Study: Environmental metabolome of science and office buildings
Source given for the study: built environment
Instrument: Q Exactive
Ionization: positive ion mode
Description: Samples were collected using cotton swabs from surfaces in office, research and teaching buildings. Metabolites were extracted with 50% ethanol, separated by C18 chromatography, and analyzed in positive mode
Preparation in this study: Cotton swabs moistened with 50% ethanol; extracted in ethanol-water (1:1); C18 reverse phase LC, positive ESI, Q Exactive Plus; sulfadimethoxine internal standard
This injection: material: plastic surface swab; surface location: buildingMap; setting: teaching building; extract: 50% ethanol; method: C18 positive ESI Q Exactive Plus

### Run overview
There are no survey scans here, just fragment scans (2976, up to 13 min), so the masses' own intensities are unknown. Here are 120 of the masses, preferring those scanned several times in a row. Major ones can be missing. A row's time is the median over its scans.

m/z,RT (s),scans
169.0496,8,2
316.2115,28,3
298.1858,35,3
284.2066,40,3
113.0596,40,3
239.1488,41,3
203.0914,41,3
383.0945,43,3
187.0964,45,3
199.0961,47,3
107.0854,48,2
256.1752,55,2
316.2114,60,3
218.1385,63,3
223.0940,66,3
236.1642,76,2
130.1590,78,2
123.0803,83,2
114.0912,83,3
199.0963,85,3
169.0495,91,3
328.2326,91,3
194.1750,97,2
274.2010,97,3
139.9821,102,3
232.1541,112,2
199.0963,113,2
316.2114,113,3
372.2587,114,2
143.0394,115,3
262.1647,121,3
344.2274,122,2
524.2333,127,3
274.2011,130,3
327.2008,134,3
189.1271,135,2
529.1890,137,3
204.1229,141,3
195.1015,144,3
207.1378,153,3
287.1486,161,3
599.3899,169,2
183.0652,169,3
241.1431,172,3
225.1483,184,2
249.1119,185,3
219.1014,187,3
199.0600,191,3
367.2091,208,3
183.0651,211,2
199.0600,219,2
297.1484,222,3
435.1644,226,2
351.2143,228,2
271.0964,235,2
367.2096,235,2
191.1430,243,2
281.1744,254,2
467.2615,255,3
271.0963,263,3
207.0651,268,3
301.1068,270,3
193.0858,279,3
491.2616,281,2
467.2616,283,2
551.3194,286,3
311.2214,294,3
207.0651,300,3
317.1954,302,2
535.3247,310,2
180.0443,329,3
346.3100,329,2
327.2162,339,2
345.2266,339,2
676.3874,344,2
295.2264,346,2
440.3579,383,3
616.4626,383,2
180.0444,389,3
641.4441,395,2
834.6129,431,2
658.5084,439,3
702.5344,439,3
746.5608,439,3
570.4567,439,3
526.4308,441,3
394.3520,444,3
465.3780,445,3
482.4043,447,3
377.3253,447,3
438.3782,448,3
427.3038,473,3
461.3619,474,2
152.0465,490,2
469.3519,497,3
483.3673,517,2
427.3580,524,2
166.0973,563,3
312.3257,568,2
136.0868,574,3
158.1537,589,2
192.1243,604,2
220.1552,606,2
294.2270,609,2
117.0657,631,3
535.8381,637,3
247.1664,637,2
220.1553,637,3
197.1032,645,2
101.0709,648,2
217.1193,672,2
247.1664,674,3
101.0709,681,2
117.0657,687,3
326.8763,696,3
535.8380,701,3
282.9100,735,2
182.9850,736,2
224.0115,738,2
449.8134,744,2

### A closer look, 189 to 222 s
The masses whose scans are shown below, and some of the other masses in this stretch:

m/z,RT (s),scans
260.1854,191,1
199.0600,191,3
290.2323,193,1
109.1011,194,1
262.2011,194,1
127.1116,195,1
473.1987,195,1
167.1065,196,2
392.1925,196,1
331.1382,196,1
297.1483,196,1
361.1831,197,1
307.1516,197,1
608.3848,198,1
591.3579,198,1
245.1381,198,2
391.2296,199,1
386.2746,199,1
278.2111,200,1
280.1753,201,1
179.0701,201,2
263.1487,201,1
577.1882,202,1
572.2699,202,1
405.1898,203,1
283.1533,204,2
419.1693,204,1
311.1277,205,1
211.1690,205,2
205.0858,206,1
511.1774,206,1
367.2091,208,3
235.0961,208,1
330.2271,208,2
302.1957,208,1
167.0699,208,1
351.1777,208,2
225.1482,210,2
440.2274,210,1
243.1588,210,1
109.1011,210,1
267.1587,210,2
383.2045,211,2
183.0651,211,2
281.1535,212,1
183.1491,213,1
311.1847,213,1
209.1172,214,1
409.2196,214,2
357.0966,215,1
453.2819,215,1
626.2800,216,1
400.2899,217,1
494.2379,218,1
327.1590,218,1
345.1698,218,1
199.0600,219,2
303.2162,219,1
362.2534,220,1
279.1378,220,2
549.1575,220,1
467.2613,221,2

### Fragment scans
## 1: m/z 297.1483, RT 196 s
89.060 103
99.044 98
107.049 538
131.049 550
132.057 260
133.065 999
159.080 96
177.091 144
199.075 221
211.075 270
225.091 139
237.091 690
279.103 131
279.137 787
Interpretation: Composition C19H21O3+; not identified further.
Fragment ions:
m/z 99.044 C5H7O2+
m/z 107.049 C7H7O+
m/z 131.049 C9H7O+
m/z 132.057 C9H8O+•
m/z 133.065 C9H9O+
m/z 159.080 C11H11O+
m/z 177.091 C11H13O2+
m/z 199.075 C13H11O2+ (loss of C6H10O)
m/z 211.075 C14H11O2+ (loss of C5H10O)
m/z 225.091 C15H13O2+ (loss of C4H8O)
m/z 237.091 C16H13O2+ (loss of C3H8O)
m/z 279.137 C19H19O2+ (loss of H2O)

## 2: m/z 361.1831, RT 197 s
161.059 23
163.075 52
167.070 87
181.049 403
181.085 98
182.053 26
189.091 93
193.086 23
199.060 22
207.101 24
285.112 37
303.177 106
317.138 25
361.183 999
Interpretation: Formula candidates: C15H30NaO8+, score 0.21. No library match.

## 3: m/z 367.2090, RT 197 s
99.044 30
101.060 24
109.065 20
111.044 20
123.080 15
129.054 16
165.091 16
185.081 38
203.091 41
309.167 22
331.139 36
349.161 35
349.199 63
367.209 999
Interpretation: Likely formula C18H32O6 ([M+Na]+, ion C18H32NaO6+).
Fragment ions:
m/z 99.044 C5H7O2+
m/z 101.060 C5H9O2+
m/z 109.065 C7H9O+
m/z 111.044 C6H7O2+
m/z 123.080 C8H11O+
m/z 129.054 C6H9O3+
m/z 165.091 C10H13O2+
m/z 185.081 C9H13O4+
m/z 203.091 C9H15O5+
m/z 309.167 C15H26NaO5+ (loss of C3H6O)
m/z 349.199 C18H30NaO5+ (loss of H2O)
m/z 367.209 C18H32NaO6+ precursor

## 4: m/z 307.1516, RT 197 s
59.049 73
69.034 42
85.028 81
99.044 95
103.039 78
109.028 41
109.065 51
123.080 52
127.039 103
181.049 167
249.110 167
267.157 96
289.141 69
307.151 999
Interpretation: Likely formula C15H24O5 ([M+Na]+, ion C15H24NaO5+).
Fragment ions:
m/z 59.049 C3H7O+
m/z 69.034 C4H5O+
m/z 85.028 C4H5O2+
m/z 99.044 C5H7O2+
m/z 103.039 C4H7O3+
m/z 109.028 C6H5O2+
m/z 109.065 C7H9O+
m/z 123.080 C8H11O+
m/z 127.039 C6H7O3+
m/z 181.049 C9H9O4+
m/z 249.110 C12H18NaO4+ (loss of C3H6O)
m/z 289.141 C15H22NaO4+ (loss of H2O)
m/z 307.151 C15H24NaO5+ precursor

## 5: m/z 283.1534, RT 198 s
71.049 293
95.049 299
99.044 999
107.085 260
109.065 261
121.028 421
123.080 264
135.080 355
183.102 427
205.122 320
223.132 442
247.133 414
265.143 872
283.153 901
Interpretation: Composition C15H23O5+; not identified further.
Fragment ions:
m/z 71.049 C4H7O+
m/z 95.049 C6H7O+
m/z 99.044 C5H7O2+
m/z 107.085 C8H11+
m/z 109.065 C7H9O+
m/z 121.028 C7H5O2+
m/z 123.080 C8H11O+
m/z 135.080 C9H11O+
m/z 183.102 C10H15O3+
m/z 205.122 C13H17O2+ (loss of C2H6O3)
m/z 223.132 C13H19O3+ (loss of C2H4O2)
m/z 247.133 C15H19O3+ (loss of 2 H2O)
m/z 265.143 C15H21O4+ (loss of H2O)
m/z 283.153 C15H23O5+ precursor

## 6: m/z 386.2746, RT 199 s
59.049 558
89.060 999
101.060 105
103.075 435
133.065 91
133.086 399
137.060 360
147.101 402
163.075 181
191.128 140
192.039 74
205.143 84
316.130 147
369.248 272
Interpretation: Likely formula C17H36O8 ([M+NH4]+, ion C17H40NO8+). Class: Organooxygen compounds.
Fragment ions:
m/z 59.049 C3H7O+
m/z 89.060 C4H9O2+
m/z 101.060 C5H9O2+
m/z 103.075 C5H11O2+
m/z 133.065 C9H9O+
m/z 133.086 C6H13O3+
m/z 137.060 C8H9O2+
m/z 147.101 C7H15O3+
m/z 163.075 C10H11O2+
m/z 191.128 C9H19O4+
m/z 205.143 C10H21O4+
m/z 369.248 C17H37O8+ (loss of NH3)

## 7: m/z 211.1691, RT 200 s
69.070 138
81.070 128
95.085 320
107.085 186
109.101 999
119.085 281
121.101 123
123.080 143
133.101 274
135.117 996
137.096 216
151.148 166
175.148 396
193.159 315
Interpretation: Composition C13H23O2+; not identified further.
Fragment ions:
m/z 69.070 C5H9+
m/z 81.070 C6H9+
m/z 95.085 C7H11+
m/z 107.085 C8H11+
m/z 109.101 C8H13+
m/z 121.101 C9H13+ (loss of C4H10O2)
m/z 123.080 C8H11O+ (loss of C5H12O)
m/z 133.101 C10H13+
m/z 135.117 C10H15+ (loss of C3H8O2)
m/z 137.096 C9H13O+ (loss of C4H10O)
m/z 151.148 C11H19+ (loss of C2H4O2)
m/z 175.148 C13H19+ (loss of 2 H2O)
m/z 193.159 C13H21O+ (loss of H2O)

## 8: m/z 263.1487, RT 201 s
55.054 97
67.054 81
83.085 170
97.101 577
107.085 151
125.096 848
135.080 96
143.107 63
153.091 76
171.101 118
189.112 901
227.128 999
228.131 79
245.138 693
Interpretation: Tentative: MG 9:1;O2 (C12H22O6, [M+H]+).
Fragment ions:
m/z 55.054 C4H7+
m/z 67.054 C5H7+
m/z 83.085 C6H11+
m/z 97.101 C7H13+
m/z 107.085 C8H11+
m/z 135.080 C9H11O+
m/z 143.107 C8H15O2+
m/z 153.091 C9H13O2+
m/z 171.101 C9H15O3+ (loss of C3H8O3)
m/z 189.112 C9H17O4+ (loss of C3H6O2)
m/z 227.128 C12H19O4+ (loss of 2 H2O)
m/z 245.138 C12H21O5+ (loss of H2O)

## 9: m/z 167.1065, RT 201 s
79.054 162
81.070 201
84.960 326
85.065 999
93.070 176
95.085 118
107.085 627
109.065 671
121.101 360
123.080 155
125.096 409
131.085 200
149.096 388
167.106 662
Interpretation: Composition C10H15O2+; not identified further.
Fragment ions:
m/z 79.054 C6H7+ (loss of C4H8O2)
m/z 81.070 C6H9+ (loss of C4H6O2)
m/z 85.065 C5H9O+ (loss of C5H6O)
m/z 93.070 C7H9+ (loss of C3H6O2)
m/z 95.085 C7H11+ (loss of C3H4O2)
m/z 107.085 C8H11+ (loss of C2H4O2)
m/z 109.065 C7H9O+ (loss of C3H6O)
m/z 121.101 C9H13+ (loss of CH2O2)
m/z 123.080 C8H11O+ (loss of C2H4O)
m/z 131.085 C10H11+ (loss of 2 H2O)
m/z 149.096 C10H13O+ (loss of H2O)
m/z 167.106 C10H15O2+ precursor

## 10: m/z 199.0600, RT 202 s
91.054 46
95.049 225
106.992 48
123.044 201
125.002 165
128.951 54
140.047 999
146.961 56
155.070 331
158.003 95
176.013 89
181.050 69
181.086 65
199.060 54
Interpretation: Level 3: C9H10O5 | [M+H]+ | Syringic acid or isomer | COc1cc(C(=O)O)cc(OC)c1O.
Fragment ions:
m/z 95.049 C6H7O+
m/z 123.044 C7H7O2+ (loss of C2H4O3)
m/z 140.047 C7H8O3+•
m/z 155.070 C8H11O3+ (loss of CO2)
m/z 181.050 C9H9O4+ (loss of H2O)
m/z 199.060 C9H11O5+ precursor

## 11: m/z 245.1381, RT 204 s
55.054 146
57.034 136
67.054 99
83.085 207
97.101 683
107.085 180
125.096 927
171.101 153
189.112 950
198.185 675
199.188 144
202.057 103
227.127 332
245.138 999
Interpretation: Elutes with scan 8, and the two masses fit one molecule, C12H22O6, as [M+H]+ there and [M+H-H2O]+ here. That would make the ion C12H21O5+.
Fragment ions:
m/z 55.054 C4H7+
m/z 57.034 C3H5O+
m/z 67.054 C5H7+
m/z 83.085 C6H11+
m/z 97.101 C7H13+
m/z 107.085 C8H11+
m/z 171.101 C9H15O3+ (loss of C3H6O2)
m/z 189.112 C9H17O4+ (loss of C3H4O)
m/z 227.127 C12H19O4+ (loss of H2O)
m/z 245.138 C12H21O5+ precursor

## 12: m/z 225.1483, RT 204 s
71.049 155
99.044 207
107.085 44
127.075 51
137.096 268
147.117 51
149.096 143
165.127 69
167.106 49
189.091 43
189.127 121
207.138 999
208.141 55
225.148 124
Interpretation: Likely formula C13H20O3 ([M+H]+, ion C13H21O3+).
Fragment ions:
m/z 71.049 C4H7O+
m/z 99.044 C5H7O2+
m/z 107.085 C8H11+
m/z 127.075 C7H11O2+ (loss of C6H10O)
m/z 137.096 C9H13O+ (loss of C4H8O2)
m/z 147.117 C11H15+ (loss of C2H6O3)
m/z 149.096 C10H13O+ (loss of C3H8O2)
m/z 165.127 C11H17O+ (loss of C2H4O2)
m/z 167.106 C10H15O2+ (loss of C3H6O)
m/z 189.127 C13H17O+ (loss of 2 H2O)
m/z 207.138 C13H19O2+ (loss of H2O)
m/z 225.148 C13H21O3+ precursor

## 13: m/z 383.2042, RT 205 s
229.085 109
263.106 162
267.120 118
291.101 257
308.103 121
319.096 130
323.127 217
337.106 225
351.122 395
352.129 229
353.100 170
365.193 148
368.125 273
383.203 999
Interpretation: Tentative composition C18H32NaO7+. A better scan would help confirm this.

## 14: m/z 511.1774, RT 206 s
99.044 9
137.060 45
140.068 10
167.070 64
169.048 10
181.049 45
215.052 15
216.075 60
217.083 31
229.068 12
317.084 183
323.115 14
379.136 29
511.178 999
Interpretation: Likely formula C22H32O12 ([M+Na]+, ion C22H32NaO12+).
Possible structures for C22H32O12 [M+Na]+ (probability):
C=CCc1cc(OC)c(OC2OC(COC3OCC(O)(CO)C3O)C(O)C(O)C2O)c(OC)c1 (in silico) 6%
CC=Cc1cc(OC)c(OC2OC(COC3OCC(O)C(O)C3O)C(O)C(O)C2O)c(OC)c1 4%
other 90%
Fragment ions:
m/z 99.044 C5H7O2+
m/z 137.060 C8H9O2+
m/z 167.070 C9H11O3+
m/z 169.048 C6H10NaO4+
m/z 181.049 C9H9O4+
m/z 215.052 C7H12NaO6+
m/z 216.075 C11H13NaO3+•
m/z 217.083 C11H14NaO3+
m/z 229.068 C8H14NaO6+
m/z 317.084 C11H18NaO9+
m/z 379.136 C17H24NaO8+
m/z 511.178 C22H32NaO12+ precursor

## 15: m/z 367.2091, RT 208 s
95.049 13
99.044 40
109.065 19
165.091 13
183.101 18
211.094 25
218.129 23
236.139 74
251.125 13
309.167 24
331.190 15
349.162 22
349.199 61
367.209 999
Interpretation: Tentatively delta14-9-PhytoF, CCC(O)C=CC(O)C1CC(O)C(CCCCCCCC(=O)O)O1 or a related isomer (C18H32O6, [M+Na]+).
Possible structures for C18H32O6 [M+Na]+ (probability):
delta14-9-PhytoF, CCC(O)C=CC(O)C1CC(O)C(CCCCCCCC(=O)O)O1 13%
delta10-13-PhytoF, CCC1OC(C(O)C=CC(O)CCCCCCCC(=O)O)CC1O 6%
delta14-10-PhytoF, CCC(O)C=CC1OC(C(O)CCCCCCCC(=O)O)CC1O 6%
FA 18:2+4O, CCC(O)C1CC(O)C(C=CC(O)CCCCCCCC(=O)O)O1 6%
CCC(O)C1CC(O)C(CC=CCC(O)CCCCCC(=O)O)O1 5%
other 64%
Fragment ions:
m/z 95.049 C6H7O+
m/z 99.044 C5H7O2+
m/z 109.065 C7H9O+
m/z 165.091 C10H13O2+
m/z 183.101 C10H15O3+
m/z 211.094 C9H16NaO4+
m/z 251.125 C12H20NaO4+
m/z 309.167 C15H26NaO5+ (loss of C3H6O)
m/z 349.199 C18H30NaO5+ (loss of H2O)
m/z 367.209 C18H32NaO6+ precursor

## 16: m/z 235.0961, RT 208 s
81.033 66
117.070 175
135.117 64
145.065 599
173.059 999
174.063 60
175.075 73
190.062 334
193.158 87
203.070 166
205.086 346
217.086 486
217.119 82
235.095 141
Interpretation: Composition C13H15O4+; not identified further. Possibly formed in the source.
Fragment ions:
m/z 81.033 C5H5O+
m/z 117.070 C9H9+
m/z 135.117 C10H15+ (loss of C3O4)
m/z 145.065 C10H9O+ (loss of C3H6O3)
m/z 173.059 C11H9O2+ (loss of C2H6O2)
m/z 175.075 C11H11O2+ (loss of C2H4O2)
m/z 190.062 C11H10O3+•
m/z 203.070 C12H11O3+ (loss of CH4O)
m/z 205.086 C12H13O3+ (loss of CH2O)
m/z 217.086 C13H13O3+ (loss of H2O)
m/z 235.095 C13H15O4+ precursor

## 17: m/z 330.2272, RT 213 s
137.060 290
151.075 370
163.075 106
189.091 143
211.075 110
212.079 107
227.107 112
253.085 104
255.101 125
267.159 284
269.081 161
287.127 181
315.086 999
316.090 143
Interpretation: Likely formula C17H28O5 ([M+NH4]+, ion C17H32NO5+). Some main peaks are unassigned, so the spectrum may be mixed.

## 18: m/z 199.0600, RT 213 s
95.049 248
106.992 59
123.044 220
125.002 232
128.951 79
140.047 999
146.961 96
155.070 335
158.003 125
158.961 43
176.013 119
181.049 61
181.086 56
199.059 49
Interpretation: Likely formula C9H10O5 ([M+H]+, ion C9H11O5+). Class: Benzene and substituted derivatives.
Fragment ions:
m/z 95.049 C6H7O+
m/z 123.044 C7H7O2+ (loss of C2H4O3)
m/z 140.047 C7H8O3+•
m/z 155.070 C8H11O3+ (loss of CO2)
m/z 181.049 C9H9O4+ (loss of H2O)
m/z 199.059 C9H11O5+ precursor

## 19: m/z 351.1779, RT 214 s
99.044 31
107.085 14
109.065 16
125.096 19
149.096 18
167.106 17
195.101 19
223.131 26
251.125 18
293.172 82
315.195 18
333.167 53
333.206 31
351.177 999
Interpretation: Likely formula C17H28O6 ([M+Na]+, ion C17H28NaO6+).
Fragment ions:
m/z 99.044 C5H7O2+
m/z 107.085 C8H11+
m/z 109.065 C7H9O+
m/z 149.096 C10H13O+
m/z 167.106 C10H15O2+
m/z 195.101 C11H15O3+
m/z 223.131 C11H20NaO3+
m/z 251.125 C12H20NaO4+
m/z 293.172 C15H26NaO4+ (loss of C2H2O2)
m/z 333.167 C17H26NaO5+ (loss of H2O)
m/z 351.177 C17H28NaO6+ precursor

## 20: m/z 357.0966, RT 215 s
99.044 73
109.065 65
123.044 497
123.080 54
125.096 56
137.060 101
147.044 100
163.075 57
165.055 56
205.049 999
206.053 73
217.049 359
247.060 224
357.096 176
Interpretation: Likely formula C19H16O7 ([M+H]+, ion C19H17O7+).
Fragment ions:
m/z 99.044 C5H7O2+
m/z 109.065 C7H9O+
m/z 123.044 C7H7O2+
m/z 123.080 C8H11O+
m/z 137.060 C8H9O2+
m/z 147.044 C9H7O2+
m/z 163.075 C10H11O2+
m/z 165.055 C9H9O3+
m/z 205.049 C11H9O4+
m/z 217.049 C12H9O4+
m/z 247.060 C13H11O5+
m/z 357.096 C19H17O7+ precursor

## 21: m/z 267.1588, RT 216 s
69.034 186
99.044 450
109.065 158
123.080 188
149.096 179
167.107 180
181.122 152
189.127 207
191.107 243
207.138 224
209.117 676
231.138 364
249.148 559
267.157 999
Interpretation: Composition C15H23O4+; not identified further.
Fragment ions:
m/z 69.034 C4H5O+
m/z 99.044 C5H7O2+
m/z 109.065 C7H9O+
m/z 123.080 C8H11O+
m/z 149.096 C10H13O+
m/z 167.107 C10H15O2+
m/z 181.122 C11H17O2+ (loss of C4H6O2)
m/z 189.127 C13H17O+ (loss of C2H6O3)
m/z 191.107 C12H15O2+ (loss of C3H8O2)
m/z 207.138 C13H19O2+ (loss of C2H4O2)
m/z 209.117 C12H17O3+ (loss of C3H6O)
m/z 231.138 C15H19O2+ (loss of 2 H2O)
m/z 249.148 C15H21O3+ (loss of H2O)
m/z 267.157 C15H23O4+ precursor

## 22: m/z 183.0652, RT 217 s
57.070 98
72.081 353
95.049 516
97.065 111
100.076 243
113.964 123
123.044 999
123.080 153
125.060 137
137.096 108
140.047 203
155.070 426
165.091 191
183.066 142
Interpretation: Likely formula C9H10O4 ([M+H]+, ion C9H11O4+).
Possible structures for C9H10O4 [M+H]+ (probability):
Syringaldehyde, COc1cc(C=O)cc(OC)c1O 27%
5-hydroxy-2,4-dimethoxybenzaldehyde, COc1cc(OC)c(C=O)cc1O 3%
4-hydroxy-2,5-dimethoxybenzaldehyde, COc1cc(C=O)c(OC)cc1O 3%
other 67%
Fragment ions:
m/z 95.049 C6H7O+ (loss of C3H4O3)
m/z 97.065 C6H9O+ (loss of C3H2O3)
m/z 123.044 C7H7O2+ (loss of C2H4O2)
m/z 125.060 C7H9O2+ (loss of C2H2O2)
m/z 140.047 C7H8O3+•
m/z 155.070 C8H11O3+ (loss of CO)
m/z 183.066 C9H11O4+ precursor

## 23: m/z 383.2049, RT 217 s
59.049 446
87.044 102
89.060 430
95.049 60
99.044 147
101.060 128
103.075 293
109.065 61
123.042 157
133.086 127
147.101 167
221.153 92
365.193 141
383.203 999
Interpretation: Mass differences fit H2O to 365.193, C6H10O5 to 221.153. Formula candidates: C20H31O7+, score 0.64. If C20H31O7+: peaks explained: 221.153 C14H21O2+, 147.101 C7H15O3+, 133.086 C6H13O3+, 109.065 C7H9O+, 103.075 C5H11O2+, 101.060 C5H9O2+, 99.044 C5H7O2+, 95.049 C6H7O+, 89.060 C4H9O2+, 87.044 C4H7O2+, 59.049 C3H7O+. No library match.

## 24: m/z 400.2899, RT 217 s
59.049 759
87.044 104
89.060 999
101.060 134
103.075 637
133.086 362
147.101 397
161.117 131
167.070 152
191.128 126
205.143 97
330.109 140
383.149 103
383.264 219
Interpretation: Likely formula C18H38O8 ([M+NH4]+, ion C18H42NO8+).
Fragment ions:
m/z 59.049 C3H7O+
m/z 87.044 C4H7O2+
m/z 89.060 C4H9O2+
m/z 101.060 C5H9O2+
m/z 103.075 C5H11O2+
m/z 133.086 C6H13O3+
m/z 147.101 C7H15O3+
m/z 161.117 C8H17O3+
m/z 167.070 C9H11O3+
m/z 191.128 C9H19O4+
m/z 205.143 C10H21O4+
m/z 383.264 C18H39O8+ (loss of NH3)

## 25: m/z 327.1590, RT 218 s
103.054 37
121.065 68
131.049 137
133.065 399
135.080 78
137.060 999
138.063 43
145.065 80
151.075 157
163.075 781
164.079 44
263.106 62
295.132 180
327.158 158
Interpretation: Composition C20H23O4+; not identified further.
Fragment ions:
m/z 121.065 C8H9O+
m/z 131.049 C9H7O+
m/z 133.065 C9H9O+
m/z 135.080 C9H11O+
m/z 137.060 C8H9O2+
m/z 145.065 C10H9O+
m/z 151.075 C9H11O2+
m/z 163.075 C10H11O2+
m/z 263.106 C18H15O2+
m/z 295.132 C19H19O3+ (loss of CH4O)
m/z 327.158 C20H23O4+ precursor

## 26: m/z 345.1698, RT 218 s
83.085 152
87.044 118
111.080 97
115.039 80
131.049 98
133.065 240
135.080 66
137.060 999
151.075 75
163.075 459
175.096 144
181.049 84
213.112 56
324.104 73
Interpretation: Composition C20H25O5+; not identified further.
Fragment ions:
m/z 83.085 C6H11+
m/z 87.044 C4H7O2+
m/z 111.080 C7H11O+
m/z 115.039 C5H7O3+
m/z 131.049 C9H7O+
m/z 133.065 C9H9O+
m/z 135.080 C9H11O+
m/z 137.060 C8H9O2+
m/z 151.075 C9H11O2+
m/z 163.075 C10H11O2+
m/z 175.096 C8H15O4+
m/z 181.049 C9H9O4+
m/z 213.112 C11H17O4+

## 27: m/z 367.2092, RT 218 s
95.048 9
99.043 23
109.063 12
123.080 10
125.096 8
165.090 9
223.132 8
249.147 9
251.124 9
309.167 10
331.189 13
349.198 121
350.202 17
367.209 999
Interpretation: Likely formula C18H32O6 ([M+Na]+, ion C18H32NaO6+).
Possible structures for C18H32O6 [M+Na]+ (probability):
delta14-9-PhytoF, CCC(O)C=CC(O)C1CC(O)C(CCCCCCCC(=O)O)O1 9%
delta10-13-PhytoF, CCC1OC(C(O)C=CC(O)CCCCCCCC(=O)O)CC1O 5%
FA 18:2+4O, CCC(O)C1CC(O)C(C=CC(O)CCCCCCCC(=O)O)O1 4%
delta14-10-PhytoF, CCC(O)C=CC1OC(C(O)CCCCCCCC(=O)O)CC1O 3%
other 79%
Fragment ions:
m/z 109.063 C5H10NaO+
m/z 123.080 C8H11O+
m/z 165.090 C10H13O2+
m/z 223.132 C13H19O3+
m/z 249.147 C13H22NaO3+
m/z 251.124 C12H20NaO4+
m/z 309.167 C15H26NaO5+ (loss of C3H6O)
m/z 349.198 C18H30NaO5+ (loss of H2O)
m/z 367.209 C18H32NaO6+ precursor

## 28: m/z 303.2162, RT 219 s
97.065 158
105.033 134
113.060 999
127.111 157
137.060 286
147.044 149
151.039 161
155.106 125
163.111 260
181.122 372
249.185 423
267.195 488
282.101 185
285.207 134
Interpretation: Likely formula C16H30O5 ([M+H]+, ion C16H31O5+).
Fragment ions:
m/z 97.065 C6H9O+
m/z 105.033 C7H5O+
m/z 113.060 C6H9O2+
m/z 127.111 C8H15O+
m/z 137.060 C8H9O2+
m/z 155.106 C9H15O2+
m/z 163.111 C11H15O+
m/z 249.185 C16H25O2+ (loss of 3 H2O)
m/z 267.195 C16H27O3+ (loss of 2 H2O)

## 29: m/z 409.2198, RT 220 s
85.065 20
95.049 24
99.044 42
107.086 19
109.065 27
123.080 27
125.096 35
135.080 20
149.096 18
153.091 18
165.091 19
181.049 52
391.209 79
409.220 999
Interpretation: Likely formula C20H34O7 ([M+Na]+, ion C20H34NaO7+).
Fragment ions:
m/z 85.065 C5H9O+
m/z 95.049 C6H7O+
m/z 99.044 C5H7O2+
m/z 107.086 C8H11+
m/z 109.065 C7H9O+
m/z 123.080 C8H11O+
m/z 135.080 C9H11O+
m/z 149.096 C10H13O+
m/z 153.091 C9H13O2+
m/z 165.091 C10H13O2+
m/z 181.049 C9H9O4+
m/z 391.209 C20H32NaO6+ (loss of H2O)
m/z 409.220 C20H34NaO7+ precursor

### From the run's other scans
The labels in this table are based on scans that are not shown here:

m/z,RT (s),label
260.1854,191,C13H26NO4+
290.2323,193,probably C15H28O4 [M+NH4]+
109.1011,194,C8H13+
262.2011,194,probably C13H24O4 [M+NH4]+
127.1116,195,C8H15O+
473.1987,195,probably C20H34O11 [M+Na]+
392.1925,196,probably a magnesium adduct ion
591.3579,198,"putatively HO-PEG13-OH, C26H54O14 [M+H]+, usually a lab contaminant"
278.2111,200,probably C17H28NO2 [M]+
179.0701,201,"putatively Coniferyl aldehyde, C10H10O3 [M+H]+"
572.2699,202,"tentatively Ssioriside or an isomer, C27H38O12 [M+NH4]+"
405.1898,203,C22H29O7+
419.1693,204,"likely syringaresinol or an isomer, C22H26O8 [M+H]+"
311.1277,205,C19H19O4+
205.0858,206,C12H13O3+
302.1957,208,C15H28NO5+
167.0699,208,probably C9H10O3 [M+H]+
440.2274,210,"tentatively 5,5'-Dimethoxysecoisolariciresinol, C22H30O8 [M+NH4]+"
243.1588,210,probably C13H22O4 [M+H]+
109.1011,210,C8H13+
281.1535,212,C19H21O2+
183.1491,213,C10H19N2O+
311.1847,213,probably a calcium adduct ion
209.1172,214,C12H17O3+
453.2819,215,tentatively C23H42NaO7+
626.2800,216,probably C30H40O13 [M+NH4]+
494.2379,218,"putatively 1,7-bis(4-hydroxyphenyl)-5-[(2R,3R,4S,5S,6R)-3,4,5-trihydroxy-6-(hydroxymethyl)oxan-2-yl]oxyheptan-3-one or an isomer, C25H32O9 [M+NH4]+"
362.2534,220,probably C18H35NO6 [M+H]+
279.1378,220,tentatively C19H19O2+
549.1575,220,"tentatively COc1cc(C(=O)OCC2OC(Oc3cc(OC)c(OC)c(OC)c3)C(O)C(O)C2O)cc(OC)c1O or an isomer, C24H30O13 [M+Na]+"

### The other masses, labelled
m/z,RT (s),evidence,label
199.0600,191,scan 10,"tentatively Syringic acid or an isomer, C9H10O5 [M+H]+"
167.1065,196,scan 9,C10H15O2+
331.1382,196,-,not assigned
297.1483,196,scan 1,C19H21O3+
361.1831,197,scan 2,not assigned
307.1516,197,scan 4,probably C15H24O5 [M+Na]+
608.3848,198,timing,"probably [M+NH4]+ of the molecule that gives 591.3579 (putatively HO-PEG13-OH), usually a lab contaminant"
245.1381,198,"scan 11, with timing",probably [M+H-H2O]+ of the molecule that gives 263.1487 (tentatively MG 9:1;O2 or an isomer)
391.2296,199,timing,probably [M+Na]+ of the molecule that gives 386.2746 (C17H36O8)
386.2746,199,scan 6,probably C17H36O8 [M+NH4]+
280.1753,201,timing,probably [M+NH4]+ of the molecule that gives 263.1487 (tentatively MG 9:1;O2 or an isomer)
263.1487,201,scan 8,"tentatively MG 9:1;O2 or an isomer, C12H22O6 [M+H]+"
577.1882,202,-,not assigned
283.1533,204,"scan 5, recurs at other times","C15H23O5+ (perhaps background, or a peak's tail)"
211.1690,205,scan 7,C13H23O2+
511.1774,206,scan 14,probably C22H32O12 [M+Na]+
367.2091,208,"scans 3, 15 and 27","tentatively delta14-9-PhytoF or an isomer, C18H32O6 [M+Na]+"
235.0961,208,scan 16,C13H15O4+
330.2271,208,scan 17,probably C17H28O5 [M+NH4]+ (the spectrum may be mixed)
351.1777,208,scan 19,probably C17H28O6 [M+Na]+
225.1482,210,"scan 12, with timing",probably [M+H-H2O]+ of the molecule that gives 243.1588 (C13H22O4)
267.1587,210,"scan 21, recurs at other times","C15H23O4+ (perhaps background, or a peak's tail)"
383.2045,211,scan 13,tentatively C18H32NaO7+
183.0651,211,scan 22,probably C9H10O4 [M+H]+
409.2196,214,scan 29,probably C20H34O7 [M+Na]+
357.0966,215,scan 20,probably C19H16O7 [M+H]+
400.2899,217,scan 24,probably C18H38O8 [M+NH4]+
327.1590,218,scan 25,C20H23O4+
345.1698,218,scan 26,C20H25O5+
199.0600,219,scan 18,probably C9H10O5 [M+H]+
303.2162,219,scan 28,probably C16H30O5 [M+H]+
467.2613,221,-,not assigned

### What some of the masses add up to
- At 198 s, 2 masses probably come from one molecule, putatively HO-PEG13-OH (C26H54O14), usually a lab contaminant: 591.3579 [M+H]+ and 608.3848 [M+NH4]+.
- At 199 s, 2 masses probably come from one molecule, C17H36O8: 386.2746 [M+NH4]+ and 391.2296 [M+Na]+.
- At 201 s, 3 masses probably come from one molecule, tentatively MG 9:1;O2 or an isomer (C12H22O6): 263.1487 [M+H]+, 280.1753 [M+NH4]+ and 245.1381 [M+H-H2O]+.
- At 210 s, 2 masses probably come from one molecule, C13H22O4: 243.1588 [M+H]+ and 225.1482 [M+H-H2O]+.